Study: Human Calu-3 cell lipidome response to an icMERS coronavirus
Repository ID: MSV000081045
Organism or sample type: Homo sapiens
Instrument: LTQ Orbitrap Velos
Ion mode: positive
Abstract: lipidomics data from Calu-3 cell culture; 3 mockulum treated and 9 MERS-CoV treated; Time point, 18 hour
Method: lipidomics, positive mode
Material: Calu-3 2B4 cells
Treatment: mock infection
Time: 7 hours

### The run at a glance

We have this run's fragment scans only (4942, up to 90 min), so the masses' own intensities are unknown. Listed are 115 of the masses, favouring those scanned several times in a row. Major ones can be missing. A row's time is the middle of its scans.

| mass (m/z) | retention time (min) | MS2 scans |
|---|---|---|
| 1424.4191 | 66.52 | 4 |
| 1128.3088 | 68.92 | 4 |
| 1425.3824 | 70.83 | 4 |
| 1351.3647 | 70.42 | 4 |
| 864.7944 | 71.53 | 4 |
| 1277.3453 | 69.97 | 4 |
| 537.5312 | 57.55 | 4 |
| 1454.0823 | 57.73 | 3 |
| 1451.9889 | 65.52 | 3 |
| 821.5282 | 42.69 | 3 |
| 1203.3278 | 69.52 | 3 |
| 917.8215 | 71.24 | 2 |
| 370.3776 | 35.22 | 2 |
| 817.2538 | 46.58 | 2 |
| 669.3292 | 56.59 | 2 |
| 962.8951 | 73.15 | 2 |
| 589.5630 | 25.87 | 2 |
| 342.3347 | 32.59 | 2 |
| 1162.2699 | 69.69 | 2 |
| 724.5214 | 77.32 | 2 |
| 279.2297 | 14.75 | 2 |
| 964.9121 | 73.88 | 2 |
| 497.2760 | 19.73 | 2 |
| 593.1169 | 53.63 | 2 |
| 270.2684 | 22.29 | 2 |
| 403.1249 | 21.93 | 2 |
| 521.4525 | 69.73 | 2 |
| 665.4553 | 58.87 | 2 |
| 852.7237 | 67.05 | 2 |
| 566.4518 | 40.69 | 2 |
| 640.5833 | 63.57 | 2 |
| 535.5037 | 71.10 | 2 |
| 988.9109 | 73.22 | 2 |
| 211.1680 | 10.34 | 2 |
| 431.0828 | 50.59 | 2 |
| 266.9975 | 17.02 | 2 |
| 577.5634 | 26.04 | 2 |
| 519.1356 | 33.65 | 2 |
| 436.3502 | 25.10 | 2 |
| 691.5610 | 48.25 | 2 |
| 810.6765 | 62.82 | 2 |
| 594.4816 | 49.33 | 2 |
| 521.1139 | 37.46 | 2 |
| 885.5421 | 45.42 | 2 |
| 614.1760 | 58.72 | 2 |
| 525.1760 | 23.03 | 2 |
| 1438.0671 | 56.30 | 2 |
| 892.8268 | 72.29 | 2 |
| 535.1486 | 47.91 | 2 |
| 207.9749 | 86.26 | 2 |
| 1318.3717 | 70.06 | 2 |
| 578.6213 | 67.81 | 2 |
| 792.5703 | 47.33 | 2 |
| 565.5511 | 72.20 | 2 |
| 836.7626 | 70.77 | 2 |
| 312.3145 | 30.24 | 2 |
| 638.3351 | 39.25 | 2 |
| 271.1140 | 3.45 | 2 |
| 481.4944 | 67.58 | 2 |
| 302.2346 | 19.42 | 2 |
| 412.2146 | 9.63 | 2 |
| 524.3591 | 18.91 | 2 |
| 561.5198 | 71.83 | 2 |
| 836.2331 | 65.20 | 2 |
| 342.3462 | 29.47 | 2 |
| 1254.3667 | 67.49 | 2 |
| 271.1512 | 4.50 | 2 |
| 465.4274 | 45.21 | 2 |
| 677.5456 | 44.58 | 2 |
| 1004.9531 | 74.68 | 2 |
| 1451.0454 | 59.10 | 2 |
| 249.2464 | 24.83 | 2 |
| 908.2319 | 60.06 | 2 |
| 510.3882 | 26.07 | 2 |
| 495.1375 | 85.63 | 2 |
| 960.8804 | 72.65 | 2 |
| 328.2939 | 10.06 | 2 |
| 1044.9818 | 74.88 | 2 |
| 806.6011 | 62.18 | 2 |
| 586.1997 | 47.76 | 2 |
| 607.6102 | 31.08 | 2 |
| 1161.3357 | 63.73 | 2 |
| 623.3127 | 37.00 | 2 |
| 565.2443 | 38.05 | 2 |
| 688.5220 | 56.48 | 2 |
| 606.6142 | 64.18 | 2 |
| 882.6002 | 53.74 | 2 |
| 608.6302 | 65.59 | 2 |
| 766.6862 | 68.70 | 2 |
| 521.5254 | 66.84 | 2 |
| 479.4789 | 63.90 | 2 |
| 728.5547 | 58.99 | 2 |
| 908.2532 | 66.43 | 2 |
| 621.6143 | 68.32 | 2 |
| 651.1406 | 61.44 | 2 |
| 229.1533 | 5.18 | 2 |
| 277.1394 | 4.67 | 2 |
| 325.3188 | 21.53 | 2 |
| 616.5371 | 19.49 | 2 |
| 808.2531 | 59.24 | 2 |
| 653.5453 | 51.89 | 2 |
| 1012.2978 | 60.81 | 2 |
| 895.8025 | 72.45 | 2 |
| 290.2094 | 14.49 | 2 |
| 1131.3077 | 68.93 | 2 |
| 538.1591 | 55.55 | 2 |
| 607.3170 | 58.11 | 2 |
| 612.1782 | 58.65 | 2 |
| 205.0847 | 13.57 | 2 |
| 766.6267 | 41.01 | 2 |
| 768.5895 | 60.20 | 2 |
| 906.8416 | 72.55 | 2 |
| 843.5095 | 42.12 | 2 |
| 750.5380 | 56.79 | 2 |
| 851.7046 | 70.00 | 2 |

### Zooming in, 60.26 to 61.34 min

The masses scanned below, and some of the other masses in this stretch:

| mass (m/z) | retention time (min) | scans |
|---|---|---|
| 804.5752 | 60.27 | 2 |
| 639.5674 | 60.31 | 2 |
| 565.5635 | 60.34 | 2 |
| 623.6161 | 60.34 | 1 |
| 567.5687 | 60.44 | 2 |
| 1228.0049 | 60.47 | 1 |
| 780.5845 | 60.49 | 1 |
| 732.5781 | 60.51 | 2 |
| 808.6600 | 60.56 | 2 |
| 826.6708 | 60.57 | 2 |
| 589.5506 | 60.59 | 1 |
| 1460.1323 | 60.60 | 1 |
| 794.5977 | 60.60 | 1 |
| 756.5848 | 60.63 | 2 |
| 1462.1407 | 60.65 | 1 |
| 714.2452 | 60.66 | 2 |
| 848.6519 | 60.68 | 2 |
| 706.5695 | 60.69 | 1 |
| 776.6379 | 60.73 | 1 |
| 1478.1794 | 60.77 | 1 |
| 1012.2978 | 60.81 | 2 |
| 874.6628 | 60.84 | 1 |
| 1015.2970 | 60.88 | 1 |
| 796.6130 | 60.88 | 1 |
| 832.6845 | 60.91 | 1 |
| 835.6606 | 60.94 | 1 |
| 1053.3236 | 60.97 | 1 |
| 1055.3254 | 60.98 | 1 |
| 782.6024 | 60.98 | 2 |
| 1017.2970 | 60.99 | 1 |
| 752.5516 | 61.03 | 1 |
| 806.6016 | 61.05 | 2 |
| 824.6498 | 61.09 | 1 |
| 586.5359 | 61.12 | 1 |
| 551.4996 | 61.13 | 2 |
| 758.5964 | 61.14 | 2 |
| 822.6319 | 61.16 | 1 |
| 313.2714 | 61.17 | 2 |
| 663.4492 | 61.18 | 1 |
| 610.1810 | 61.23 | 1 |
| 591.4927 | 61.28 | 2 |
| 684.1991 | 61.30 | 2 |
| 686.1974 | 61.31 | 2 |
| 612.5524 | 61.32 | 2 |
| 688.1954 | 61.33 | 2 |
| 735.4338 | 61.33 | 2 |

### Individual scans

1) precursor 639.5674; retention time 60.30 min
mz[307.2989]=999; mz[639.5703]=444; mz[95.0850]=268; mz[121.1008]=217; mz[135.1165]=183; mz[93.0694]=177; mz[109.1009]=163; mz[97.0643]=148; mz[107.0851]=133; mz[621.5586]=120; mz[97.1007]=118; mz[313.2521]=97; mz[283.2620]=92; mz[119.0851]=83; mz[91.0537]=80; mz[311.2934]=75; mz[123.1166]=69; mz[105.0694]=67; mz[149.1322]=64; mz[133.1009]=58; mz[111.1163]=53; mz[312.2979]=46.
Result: Best ion formula, uncertain: C43H75O3+.
Fragment ions: 91.0537: C7H7+ | 93.0694: C7H9+ | 95.0850: C7H11+ | 97.0643: C6H9O+ | 97.1007: C7H13+ | 105.0694: C8H9+ | 107.0851: C8H11+ | 109.1009: C8H13+ | 111.1163: C8H15+ | 119.0851: C9H11+ | 121.1008: C9H13+ | 123.1166: C9H15+ | 133.1009: C10H13+ | 135.1165: C10H15+ | 149.1322: C11H17+ | 283.2620: C18H35O2+ | 307.2989: C21H39O+ | 311.2934: C20H39O2+ | 313.2521: C22H33O+ | 621.5586: C43H73O2+ (loss of H2O) | 639.5703: C43H75O3+ precursor

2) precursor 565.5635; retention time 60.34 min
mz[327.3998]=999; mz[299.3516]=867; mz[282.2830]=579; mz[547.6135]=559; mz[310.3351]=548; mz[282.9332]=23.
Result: Ion formula C36H73N2O2+; adduct and structure open. This scan alone may not settle the call. Some main peaks are unassigned, so the spectrum may be mixed.

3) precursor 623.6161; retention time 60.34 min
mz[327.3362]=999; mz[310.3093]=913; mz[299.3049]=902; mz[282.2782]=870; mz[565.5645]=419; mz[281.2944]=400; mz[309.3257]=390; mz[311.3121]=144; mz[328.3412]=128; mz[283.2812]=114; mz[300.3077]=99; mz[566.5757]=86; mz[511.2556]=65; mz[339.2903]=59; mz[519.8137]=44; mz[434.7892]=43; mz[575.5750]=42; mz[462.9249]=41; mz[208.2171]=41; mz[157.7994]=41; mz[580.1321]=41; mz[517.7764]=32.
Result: Best ion formula, uncertain: C38H79N4O2+. This scan alone may not settle the call. (p = 0.70).
Structure candidates for C38H78N4O2 [M+H]+, most likely first: CCCCCCCCCCCCCCCC(=O)NCCNCCNCCNC(=O)CCCCCCCCCCCCCCC: 0.27 | none of these: 0.73
Fragment ions: 281.2944: C18H37N2+ | 282.2782: C18H36NO+ | 299.3049: C18H39N2O+ | 309.3257: C20H41N2+ | 310.3093: C20H40NO+ | 327.3362: C20H43N2O+ | 565.5645: C36H73N2O2+ (loss of C2H6N2)

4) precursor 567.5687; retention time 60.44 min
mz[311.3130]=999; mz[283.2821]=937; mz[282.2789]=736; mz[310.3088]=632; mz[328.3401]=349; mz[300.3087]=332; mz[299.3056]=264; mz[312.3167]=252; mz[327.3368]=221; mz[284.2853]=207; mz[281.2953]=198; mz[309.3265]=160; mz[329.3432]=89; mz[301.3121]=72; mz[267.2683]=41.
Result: Ion formula C36H73N2O2+; adduct and structure open. The selected precursor is its M+2 isotope peak.

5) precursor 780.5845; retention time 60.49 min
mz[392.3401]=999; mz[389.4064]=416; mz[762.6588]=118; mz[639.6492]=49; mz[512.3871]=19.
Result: Best ion formula, uncertain: C45H83NO7P+. (p = 0.71)

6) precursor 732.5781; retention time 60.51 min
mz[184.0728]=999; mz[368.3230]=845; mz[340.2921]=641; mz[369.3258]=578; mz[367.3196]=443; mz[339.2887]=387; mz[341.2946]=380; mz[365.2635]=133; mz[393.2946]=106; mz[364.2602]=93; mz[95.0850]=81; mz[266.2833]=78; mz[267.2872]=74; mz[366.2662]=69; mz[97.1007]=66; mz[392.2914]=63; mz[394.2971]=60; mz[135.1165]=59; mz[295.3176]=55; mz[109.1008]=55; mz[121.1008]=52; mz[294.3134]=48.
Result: Small ions: 135.1165 C10H15+, 121.1008 C9H13+, 109.1008 C8H13+, 97.1007 C7H13+, 95.0850 C7H11+.

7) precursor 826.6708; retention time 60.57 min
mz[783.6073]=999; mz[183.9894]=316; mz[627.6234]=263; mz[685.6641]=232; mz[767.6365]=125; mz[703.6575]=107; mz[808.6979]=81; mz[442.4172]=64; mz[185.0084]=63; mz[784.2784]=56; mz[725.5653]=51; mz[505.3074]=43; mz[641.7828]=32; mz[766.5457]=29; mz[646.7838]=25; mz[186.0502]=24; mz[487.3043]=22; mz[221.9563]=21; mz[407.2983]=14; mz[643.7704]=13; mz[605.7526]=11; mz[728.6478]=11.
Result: Best ion formula, uncertain: C48H92NO9+. This scan alone may not settle the call.

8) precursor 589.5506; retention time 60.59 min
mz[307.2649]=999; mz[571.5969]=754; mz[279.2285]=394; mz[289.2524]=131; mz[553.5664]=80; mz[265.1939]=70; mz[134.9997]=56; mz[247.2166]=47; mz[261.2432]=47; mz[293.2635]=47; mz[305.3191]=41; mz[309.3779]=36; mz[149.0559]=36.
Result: Ion formula C39H73O3+; adduct and structure open. This scan alone may not settle the call.

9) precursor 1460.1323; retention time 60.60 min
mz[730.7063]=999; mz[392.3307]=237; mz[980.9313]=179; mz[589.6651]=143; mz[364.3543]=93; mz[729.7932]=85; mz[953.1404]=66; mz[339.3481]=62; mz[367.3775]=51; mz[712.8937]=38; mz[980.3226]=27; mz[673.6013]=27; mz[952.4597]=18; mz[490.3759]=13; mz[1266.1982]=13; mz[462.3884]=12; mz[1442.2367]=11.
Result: Best ion formula, uncertain: C82H161N2O14P2+. Another ion of the same compound would help confirm this. Some main peaks are unassigned, so the spectrum may be mixed.

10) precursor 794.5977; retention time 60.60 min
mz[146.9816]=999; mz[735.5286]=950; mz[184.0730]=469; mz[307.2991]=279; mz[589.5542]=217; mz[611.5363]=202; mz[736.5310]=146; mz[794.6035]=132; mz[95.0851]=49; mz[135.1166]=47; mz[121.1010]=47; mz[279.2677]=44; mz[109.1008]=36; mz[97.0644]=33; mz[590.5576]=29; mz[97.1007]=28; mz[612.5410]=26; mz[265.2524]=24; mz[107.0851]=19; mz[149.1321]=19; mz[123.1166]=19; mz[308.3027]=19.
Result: Tentatively the lipid PC O-36:2 (C44H86NO7P, [M+Na]+). (p = 0.66).
Fragment ions: 95.0851: C7H11+ | 121.1010: C9H13+ | 135.1166: C10H15+ | 146.9816: C2H5NaO4P+ | 279.2677: C19H35O+ | 307.2991: C21H39O+ | 589.5542: C39H73O3+ | 735.5286: C41H77NaO7P+ (loss of C3H9N) | 794.6035: C44H86NNaO7P+ precursor

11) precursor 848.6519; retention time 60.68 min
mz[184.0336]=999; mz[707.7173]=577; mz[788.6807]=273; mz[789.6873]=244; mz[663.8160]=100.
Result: Best ion formula, uncertain: C48H91NNaO9+. This scan alone may not settle the call.

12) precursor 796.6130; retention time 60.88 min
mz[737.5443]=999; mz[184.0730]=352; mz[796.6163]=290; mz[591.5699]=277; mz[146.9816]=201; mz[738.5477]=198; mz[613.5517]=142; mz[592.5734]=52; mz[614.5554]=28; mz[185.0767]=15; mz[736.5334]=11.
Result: Best ion formula, uncertain: C44H88NNaO7P+. (p = 0.80). Likely class: Glycerophospholipids.
Fragment ions: 146.9816: C2H5NaO4P+ | 591.5699: C39H75O3+ | 737.5443: C41H79NaO7P+ (loss of C3H9N) | 796.6163: C44H88NNaO7P+ precursor

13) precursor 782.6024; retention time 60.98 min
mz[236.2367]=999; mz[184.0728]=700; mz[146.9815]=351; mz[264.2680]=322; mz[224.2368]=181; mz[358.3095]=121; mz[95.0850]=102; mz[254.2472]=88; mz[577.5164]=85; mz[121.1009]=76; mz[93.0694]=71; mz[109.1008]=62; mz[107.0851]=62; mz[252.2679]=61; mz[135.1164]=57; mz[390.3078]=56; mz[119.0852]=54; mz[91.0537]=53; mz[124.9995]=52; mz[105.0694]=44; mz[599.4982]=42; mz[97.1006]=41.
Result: Best ion formula, uncertain: C45H85NO7P+. (p = 0.84). Likely class: Glycerophospholipids.
Fragment ions: 91.0537: C7H7+ | 93.0694: C7H9+ | 95.0850: C7H11+ | 97.1006: C7H13+ | 105.0694: C8H9+ | 107.0851: C8H11+ | 109.1008: C8H13+ | 119.0852: C9H11+ | 121.1009: C9H13+ | 124.9995: C2H6O4P+ | 135.1164: C10H15+ | 184.0728: C5H15NO4P+ | 224.2368: C15H30N+ | 236.2367: C16H30N+ | 252.2679: C17H34N+ | 254.2472: C16H32NO+ | 264.2680: C18H34N+ | 358.3095: C24H40NO+ | 577.5164: C37H69O4+

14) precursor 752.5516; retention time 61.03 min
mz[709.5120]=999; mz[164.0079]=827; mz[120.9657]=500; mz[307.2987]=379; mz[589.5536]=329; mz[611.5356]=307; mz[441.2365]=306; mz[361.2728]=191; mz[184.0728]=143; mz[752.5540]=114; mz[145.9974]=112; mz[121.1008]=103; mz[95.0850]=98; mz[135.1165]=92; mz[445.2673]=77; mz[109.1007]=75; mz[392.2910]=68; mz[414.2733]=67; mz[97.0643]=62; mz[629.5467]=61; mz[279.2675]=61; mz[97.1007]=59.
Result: Neutral losses: C2H8NO4P to 611.5356. Small ions: 135.1165 C10H15+, 121.1008 C9H13+, 109.1007 C8H13+, 97.1007 C7H13+, 97.0643 C6H9O+, 95.0850 C7H11+.

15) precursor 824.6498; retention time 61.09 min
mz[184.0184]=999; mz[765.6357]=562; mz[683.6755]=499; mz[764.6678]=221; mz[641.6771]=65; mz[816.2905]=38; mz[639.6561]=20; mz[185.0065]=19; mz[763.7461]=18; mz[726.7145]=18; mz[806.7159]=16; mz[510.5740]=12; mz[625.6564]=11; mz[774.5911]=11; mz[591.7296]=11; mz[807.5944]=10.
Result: Ion formula C48H91NO7P+; adduct and structure open. This scan alone may not settle the call.

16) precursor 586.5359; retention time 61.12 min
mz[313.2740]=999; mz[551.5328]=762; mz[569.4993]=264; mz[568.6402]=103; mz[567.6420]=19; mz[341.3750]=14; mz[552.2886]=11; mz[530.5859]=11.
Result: Ion formula C35H72NO5+; adduct and structure open. This scan alone may not settle the call.

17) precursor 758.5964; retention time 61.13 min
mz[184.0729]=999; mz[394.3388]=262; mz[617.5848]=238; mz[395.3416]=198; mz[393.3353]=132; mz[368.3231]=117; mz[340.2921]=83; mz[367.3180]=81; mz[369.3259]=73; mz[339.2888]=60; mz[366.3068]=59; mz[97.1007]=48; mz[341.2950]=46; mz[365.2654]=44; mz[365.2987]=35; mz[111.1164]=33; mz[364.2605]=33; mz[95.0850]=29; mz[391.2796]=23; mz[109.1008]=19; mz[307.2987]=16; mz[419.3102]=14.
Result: Best ion formula, uncertain: C43H85NO7P+. (p = 0.81). Likely class: Glycerophospholipids.
Fragment ions: 97.1007: C7H13+ | 184.0729: C5H15NO4P+ | 339.2888: C21H39O3+ | 393.3353: C25H45O3+ | 617.5848: C41H77O3+ (loss of C2H8NO4P)

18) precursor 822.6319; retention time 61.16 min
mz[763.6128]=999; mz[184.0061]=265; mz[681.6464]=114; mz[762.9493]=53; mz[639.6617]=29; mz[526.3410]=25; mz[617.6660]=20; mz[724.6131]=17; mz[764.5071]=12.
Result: Best ion formula, uncertain: C48H89NO7P+. This scan alone may not settle the call. Some main peaks are unassigned, so the spectrum may be mixed.

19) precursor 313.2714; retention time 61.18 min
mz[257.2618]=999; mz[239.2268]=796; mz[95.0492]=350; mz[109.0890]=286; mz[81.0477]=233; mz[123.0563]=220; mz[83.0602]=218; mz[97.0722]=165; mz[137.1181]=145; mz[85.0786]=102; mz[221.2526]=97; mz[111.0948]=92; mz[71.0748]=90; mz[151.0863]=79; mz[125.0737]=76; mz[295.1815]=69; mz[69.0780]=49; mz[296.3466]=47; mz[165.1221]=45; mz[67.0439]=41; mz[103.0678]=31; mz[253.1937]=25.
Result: Best ion formula, uncertain: C19H37O3+. This scan alone may not settle the call. Some main peaks are unassigned, so the spectrum may be mixed.

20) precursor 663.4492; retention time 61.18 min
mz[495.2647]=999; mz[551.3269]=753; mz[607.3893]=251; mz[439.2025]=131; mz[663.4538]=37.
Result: [M+H]+ of C42H63O4P; probably Tris(2,4-di-tert-butylphenyl)phosphate, CC(C)(C)c1ccc(OP(=O)(Oc2ccc(C(C)(C)C)cc2C(C)(C)C)Oc2ccc(C(C)(C)C)cc2C(C)(C)C)c(C(C)(C)C)c1 or a near isomer. (p = 0.75). Likely class: Organic phosphoric acids and derivatives.
Structure candidates for C42H63O4P [M+H]+, most likely first: Tris(2,4-di-tert-butylphenyl)phosphate, CC(C)(C)c1ccc(OP(=O)(Oc2ccc(C(C)(C)C)cc2C(C)(C)C)Oc2ccc(C(C)(C)C)cc2C(C)(C)C)c(C(C)(C)C)c1: 0.40 | tris(3,5-ditert-butylphenyl) phosphate, CC(C)(C)c1cc(OP(=O)(Oc2cc(C(C)(C)C)cc(C(C)(C)C)c2)Oc2cc(C(C)(C)C)cc(C(C)(C)C)c2)cc(C(C)(C)C)c1: 0.04 | none of these: 0.56
Fragment ions: 439.2025: C26H32O4P+ | 495.2647: C30H40O4P+ (loss of C12H24) | 551.3269: C34H48O4P+ (loss of C8H16) | 607.3893: C38H56O4P+ (loss of C4H8) | 663.4538: C42H64O4P+ precursor

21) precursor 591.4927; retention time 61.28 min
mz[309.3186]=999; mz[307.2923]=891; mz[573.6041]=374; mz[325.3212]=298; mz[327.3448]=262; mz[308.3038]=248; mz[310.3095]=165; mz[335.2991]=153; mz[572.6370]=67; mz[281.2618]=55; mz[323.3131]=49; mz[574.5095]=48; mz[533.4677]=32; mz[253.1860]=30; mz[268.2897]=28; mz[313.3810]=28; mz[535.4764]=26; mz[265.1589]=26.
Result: Ion formula C35H68NaO5+; adduct and structure open. This scan alone may not settle the call.

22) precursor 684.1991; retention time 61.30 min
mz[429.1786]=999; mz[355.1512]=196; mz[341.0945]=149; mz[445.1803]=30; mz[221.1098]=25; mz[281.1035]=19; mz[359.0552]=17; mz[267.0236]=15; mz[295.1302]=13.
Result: Likely siloxane background ion. This scan alone may not settle the call. (p = 0.93)

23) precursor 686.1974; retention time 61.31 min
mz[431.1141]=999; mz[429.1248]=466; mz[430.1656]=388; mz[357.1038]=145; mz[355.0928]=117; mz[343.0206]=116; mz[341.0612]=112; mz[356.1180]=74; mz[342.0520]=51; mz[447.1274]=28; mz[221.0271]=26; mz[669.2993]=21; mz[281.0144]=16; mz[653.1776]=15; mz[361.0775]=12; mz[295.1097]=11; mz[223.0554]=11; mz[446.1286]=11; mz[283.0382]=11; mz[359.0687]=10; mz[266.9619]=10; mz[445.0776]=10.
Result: Likely siloxane background ion. This scan alone may not settle the call. (p = 0.93)

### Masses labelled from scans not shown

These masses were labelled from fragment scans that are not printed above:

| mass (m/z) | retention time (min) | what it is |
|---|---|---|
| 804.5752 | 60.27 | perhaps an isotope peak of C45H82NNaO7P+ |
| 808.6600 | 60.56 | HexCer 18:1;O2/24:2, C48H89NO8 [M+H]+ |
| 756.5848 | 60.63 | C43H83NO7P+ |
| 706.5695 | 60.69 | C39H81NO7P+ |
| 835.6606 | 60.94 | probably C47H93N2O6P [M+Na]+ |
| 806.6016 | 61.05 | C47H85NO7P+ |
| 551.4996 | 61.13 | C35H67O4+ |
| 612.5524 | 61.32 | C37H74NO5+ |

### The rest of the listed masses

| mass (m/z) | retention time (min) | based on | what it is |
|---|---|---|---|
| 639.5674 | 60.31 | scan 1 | tentatively C43H75O3+ |
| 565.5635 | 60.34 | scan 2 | probably C36H73N2O2+ (the spectrum may be mixed) |
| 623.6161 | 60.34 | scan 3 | tentatively C38H79N4O2+ |
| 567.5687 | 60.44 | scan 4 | perhaps an isotope peak of C36H73N2O2+ |
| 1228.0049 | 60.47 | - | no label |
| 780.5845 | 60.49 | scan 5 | tentatively C45H83NO7P+ |
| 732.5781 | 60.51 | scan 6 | no label |
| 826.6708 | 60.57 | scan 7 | tentatively C48H92NO9+ |
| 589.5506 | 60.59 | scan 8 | probably C39H73O3+ |
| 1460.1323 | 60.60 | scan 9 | tentatively C82H161N2O14P2+ (the spectrum may be mixed) |
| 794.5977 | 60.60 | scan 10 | tentatively PC O-36:2, C44H86NO7P [M+Na]+ |
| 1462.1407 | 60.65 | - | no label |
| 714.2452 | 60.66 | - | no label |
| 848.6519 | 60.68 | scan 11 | tentatively C48H91NNaO9+ |
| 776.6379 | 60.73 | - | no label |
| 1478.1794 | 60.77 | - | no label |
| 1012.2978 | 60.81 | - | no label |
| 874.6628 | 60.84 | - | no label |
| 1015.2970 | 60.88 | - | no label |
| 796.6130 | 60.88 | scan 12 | tentatively C44H88NNaO7P+ |
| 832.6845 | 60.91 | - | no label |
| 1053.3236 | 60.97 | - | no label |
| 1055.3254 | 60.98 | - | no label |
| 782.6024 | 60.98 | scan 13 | tentatively C45H85NO7P+ |
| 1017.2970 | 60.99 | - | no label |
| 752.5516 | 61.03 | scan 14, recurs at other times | no label (perhaps background, or a peak's tail) |
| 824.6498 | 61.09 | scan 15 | probably C48H91NO7P+ |
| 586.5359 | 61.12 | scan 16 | probably C35H72NO5+ |
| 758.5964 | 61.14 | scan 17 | tentatively C43H85NO7P+ |
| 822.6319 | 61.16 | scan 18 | tentatively C48H89NO7P+ (the spectrum may be mixed) |
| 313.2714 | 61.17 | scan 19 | tentatively C19H37O3+ (the spectrum may be mixed) |
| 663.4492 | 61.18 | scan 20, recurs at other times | likely Tris(2,4-di-tert-butylphenyl)phosphate or an isomer, C42H63O4P [M+H]+, usually a lab contaminant (perhaps background, or a peak's tail) |
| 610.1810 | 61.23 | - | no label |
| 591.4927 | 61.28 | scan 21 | probably C35H68NaO5+ |
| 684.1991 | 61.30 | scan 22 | probably a siloxane background ion |
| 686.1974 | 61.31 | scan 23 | probably a siloxane background ion |
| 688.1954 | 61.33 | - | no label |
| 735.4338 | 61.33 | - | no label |